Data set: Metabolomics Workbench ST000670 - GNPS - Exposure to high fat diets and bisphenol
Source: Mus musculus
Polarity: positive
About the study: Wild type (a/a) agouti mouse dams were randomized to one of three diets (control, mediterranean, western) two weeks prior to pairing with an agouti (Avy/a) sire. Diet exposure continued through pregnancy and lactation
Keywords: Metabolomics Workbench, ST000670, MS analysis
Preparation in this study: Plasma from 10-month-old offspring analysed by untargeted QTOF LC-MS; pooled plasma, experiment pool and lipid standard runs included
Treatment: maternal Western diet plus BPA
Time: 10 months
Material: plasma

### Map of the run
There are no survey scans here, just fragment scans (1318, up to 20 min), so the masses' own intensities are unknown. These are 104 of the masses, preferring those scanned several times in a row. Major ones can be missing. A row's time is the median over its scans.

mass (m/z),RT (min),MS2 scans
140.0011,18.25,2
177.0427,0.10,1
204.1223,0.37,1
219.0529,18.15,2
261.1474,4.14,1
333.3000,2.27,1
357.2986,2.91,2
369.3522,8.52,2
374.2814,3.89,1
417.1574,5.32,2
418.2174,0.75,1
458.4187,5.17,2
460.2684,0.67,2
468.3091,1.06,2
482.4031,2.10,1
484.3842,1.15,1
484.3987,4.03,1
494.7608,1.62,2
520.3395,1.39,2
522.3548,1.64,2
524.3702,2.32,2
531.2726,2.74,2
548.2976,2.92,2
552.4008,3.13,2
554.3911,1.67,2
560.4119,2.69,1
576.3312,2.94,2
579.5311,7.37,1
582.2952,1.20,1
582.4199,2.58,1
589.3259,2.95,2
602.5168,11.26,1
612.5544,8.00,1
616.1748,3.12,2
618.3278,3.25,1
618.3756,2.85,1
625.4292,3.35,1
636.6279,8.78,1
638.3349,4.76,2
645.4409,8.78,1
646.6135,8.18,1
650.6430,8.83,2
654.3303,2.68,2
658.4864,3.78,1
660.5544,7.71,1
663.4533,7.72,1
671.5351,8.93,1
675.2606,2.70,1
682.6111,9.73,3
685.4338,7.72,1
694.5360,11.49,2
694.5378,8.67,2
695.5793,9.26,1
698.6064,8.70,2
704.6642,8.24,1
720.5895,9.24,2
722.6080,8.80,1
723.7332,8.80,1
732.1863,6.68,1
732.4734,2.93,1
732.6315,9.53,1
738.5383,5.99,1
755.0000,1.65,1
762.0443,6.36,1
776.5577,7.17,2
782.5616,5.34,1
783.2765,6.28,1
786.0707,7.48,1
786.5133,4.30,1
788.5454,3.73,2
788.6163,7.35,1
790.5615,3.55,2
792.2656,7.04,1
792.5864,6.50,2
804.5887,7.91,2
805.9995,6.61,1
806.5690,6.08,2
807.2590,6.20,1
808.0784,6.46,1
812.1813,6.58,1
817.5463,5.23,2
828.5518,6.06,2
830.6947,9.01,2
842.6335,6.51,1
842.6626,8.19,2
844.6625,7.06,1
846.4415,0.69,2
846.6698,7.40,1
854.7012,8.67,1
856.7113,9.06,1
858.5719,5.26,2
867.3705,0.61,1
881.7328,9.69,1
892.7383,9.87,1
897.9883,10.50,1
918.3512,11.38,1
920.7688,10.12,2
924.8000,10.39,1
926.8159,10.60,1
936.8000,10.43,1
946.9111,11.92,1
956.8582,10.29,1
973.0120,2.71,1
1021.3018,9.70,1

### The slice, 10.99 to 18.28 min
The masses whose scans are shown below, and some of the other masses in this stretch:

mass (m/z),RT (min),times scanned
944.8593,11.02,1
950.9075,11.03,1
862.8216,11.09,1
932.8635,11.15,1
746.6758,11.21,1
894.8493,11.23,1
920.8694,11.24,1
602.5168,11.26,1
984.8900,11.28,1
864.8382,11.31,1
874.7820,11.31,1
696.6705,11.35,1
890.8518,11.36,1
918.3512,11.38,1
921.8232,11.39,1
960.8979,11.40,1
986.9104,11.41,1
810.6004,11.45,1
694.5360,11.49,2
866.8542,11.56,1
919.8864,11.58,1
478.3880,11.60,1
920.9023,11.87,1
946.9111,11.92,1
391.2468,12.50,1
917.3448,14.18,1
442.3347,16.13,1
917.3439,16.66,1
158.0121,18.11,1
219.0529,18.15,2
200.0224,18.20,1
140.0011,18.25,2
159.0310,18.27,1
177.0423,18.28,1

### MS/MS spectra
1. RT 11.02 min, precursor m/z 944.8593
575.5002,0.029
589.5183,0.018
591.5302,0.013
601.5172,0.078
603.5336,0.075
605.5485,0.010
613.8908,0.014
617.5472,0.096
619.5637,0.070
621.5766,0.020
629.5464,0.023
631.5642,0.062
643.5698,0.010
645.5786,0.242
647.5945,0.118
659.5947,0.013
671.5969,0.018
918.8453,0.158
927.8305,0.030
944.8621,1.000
The ion is C60H114NO6+. Likely class: Glycerolipids.
Assigned peaks:
575.5002 = C37H67O4+
589.5183 = C38H69O4+
601.5172 = C39H69O4+
603.5336 = C39H71O4+
605.5485 = C39H73O4+
617.5472 = C40H73O4+
619.5637 = C40H75O4+
629.5464 = C41H73O4+
631.5642 = C41H75O4+
645.5786 = C42H77O4+
647.5945 = C42H79O4+
659.5947 = C43H79O4+
671.5969 = C44H79O4+
918.8453 = C58H112NO6+ (loss of C2H2)
944.8621 = C60H114NO6+ (precursor)

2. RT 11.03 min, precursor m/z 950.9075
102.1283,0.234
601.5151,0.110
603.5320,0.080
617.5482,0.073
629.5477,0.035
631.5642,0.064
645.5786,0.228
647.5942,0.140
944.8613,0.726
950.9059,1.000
Tentative composition C60H120NO6+.

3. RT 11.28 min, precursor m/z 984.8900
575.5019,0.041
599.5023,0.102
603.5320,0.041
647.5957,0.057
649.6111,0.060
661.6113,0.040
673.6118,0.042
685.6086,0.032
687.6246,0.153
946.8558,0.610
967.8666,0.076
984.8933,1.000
Tentative composition C63H118NO6+.

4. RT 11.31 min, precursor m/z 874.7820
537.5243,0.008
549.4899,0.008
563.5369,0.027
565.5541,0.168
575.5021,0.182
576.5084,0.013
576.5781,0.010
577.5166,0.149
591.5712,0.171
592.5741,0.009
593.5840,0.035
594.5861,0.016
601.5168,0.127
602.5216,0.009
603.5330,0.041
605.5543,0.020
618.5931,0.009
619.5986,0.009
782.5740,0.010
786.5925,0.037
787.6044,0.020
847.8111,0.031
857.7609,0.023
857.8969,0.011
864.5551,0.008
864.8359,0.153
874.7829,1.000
[M+NH4]+ of TG 52:3, C55H100O6 (rule-based lipid annotation).
Assigned peaks:
537.5243 = C35H69O3+
549.4899 = C35H65O4+
563.5369 = C37H71O3+
565.5541 = C37H73O3+
575.5021 = C37H67O4+
577.5166 = C37H69O4+
591.5712 = C39H75O3+
593.5840 = C39H77O3+
601.5168 = C39H69O4+
603.5330 = C39H71O4+
619.5986 = C41H79O3+
857.7609 = C55H101O6+ (loss of NH3)
874.7829 = C55H104NO6+ (precursor)

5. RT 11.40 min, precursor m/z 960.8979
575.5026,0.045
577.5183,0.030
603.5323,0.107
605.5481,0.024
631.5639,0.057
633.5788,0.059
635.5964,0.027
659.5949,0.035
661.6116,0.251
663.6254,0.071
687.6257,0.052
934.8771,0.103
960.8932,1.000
The ion is C61H118NO6+. Likely class: Glycerolipids.
Assigned peaks:
575.5026 = C37H67O4+
577.5183 = C37H69O4+
603.5323 = C39H71O4+
605.5481 = C39H73O4+
631.5639 = C41H75O4+
633.5788 = C41H77O4+
635.5964 = C41H79O4+
659.5949 = C43H79O4+
661.6116 = C43H81O4+
663.6254 = C43H83O4+
687.6257 = C45H83O4+
934.8771 = C59H116NO6+ (loss of C2H2)
960.8932 = C61H118NO6+ (precursor)

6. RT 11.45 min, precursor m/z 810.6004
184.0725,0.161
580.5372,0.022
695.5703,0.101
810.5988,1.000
Ion C46H85NO8P+, likely [M+H]+ of C46H84NO8P; structure open. Likely class: Glycerophospholipids.
Assigned peaks:
184.0725 = C5H15NO4P+
695.5703 = C42H80O5P+ (loss of C4H5NO3)
810.5988 = C46H85NO8P+ (precursor)

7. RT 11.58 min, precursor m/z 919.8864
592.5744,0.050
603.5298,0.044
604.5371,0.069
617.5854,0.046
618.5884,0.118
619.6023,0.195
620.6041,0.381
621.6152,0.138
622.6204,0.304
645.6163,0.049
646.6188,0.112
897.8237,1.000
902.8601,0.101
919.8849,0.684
Tentative composition C59H116NO5+. The selected precursor is its M+1 isotope peak.

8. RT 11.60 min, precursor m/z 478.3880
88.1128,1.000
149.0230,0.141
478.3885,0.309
The ion is C29H52NO4+. Likely class: Steroids and steroid derivatives.
Assigned peaks:
88.1128 = C5H14N+
149.0230 = C8H5O3+
478.3885 = C29H52NO4+ (precursor)

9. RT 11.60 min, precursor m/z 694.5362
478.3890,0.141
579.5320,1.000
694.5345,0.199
The ion is C37H77NO8P+.

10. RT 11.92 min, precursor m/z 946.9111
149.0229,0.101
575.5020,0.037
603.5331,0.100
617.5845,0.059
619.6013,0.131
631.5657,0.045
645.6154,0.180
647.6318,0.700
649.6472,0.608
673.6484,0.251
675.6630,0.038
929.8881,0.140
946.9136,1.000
Tentative composition C61H120NO5+.
Assigned peaks:
149.0229 = C8H5O3+
617.5845 = C41H77O3+
619.6013 = C41H79O3+
645.6154 = C43H81O3+
647.6318 = C43H83O3+
649.6472 = C43H85O3+
673.6484 = C45H85O3+
675.6630 = C45H87O3+
929.8881 = C61H117O5+ (loss of NH3)
946.9136 = C61H120NO5+ (precursor)

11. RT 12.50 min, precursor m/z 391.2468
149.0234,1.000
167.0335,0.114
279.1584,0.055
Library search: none. Ranked ion formulas (unconfirmed): C23H35O5+, score 0.82. The first would be C23H34O5 as [M+H]+. Assuming C23H35O5+: fragments: 279.1584 C16H23O4+, 167.0335 C8H7O4+, 149.0234 C8H5O3+.

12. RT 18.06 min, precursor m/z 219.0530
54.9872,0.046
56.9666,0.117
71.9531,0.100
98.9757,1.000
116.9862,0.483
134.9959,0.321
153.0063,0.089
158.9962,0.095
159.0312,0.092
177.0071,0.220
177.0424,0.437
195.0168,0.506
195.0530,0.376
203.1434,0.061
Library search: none. No confident formula. Precursor loses C2H2O to 177.0424, C3H6 to 177.0071.

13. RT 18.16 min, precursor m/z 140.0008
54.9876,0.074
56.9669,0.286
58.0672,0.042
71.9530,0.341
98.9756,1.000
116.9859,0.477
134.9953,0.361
Reads as inorganic or metal-containing ion.

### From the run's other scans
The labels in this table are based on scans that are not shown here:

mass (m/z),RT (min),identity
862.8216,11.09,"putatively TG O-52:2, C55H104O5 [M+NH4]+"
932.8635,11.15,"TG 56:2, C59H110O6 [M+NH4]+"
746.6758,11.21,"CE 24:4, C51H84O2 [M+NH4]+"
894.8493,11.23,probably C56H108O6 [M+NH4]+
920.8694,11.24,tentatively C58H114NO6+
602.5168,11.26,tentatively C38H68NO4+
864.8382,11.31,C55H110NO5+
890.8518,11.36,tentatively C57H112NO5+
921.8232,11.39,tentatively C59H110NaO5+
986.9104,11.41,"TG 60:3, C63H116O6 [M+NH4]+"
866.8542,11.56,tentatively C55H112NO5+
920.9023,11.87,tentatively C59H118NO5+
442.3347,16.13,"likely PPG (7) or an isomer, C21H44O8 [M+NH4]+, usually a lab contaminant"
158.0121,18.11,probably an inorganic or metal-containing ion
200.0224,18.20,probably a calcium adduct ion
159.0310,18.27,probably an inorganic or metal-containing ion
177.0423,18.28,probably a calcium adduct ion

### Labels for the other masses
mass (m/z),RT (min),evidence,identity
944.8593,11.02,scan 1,C60H114NO6+
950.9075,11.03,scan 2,tentatively C60H120NO6+
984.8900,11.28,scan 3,tentatively C63H118NO6+
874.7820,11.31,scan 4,"TG 52:3, C55H100O6 [M+NH4]+"
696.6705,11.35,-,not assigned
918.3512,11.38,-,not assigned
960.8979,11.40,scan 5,C61H118NO6+
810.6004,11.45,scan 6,probably C46H84NO8P [M+H]+
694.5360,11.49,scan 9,probably C37H77NO8P+
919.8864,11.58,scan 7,perhaps an isotope peak of C59H116NO5+
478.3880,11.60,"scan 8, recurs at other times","C29H52NO4+ (perhaps background, or a peak's tail)"
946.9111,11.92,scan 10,tentatively C61H120NO5+
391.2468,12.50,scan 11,not assigned
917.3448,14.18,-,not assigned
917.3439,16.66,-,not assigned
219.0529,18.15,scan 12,not assigned
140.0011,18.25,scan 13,probably an inorganic or metal-containing ion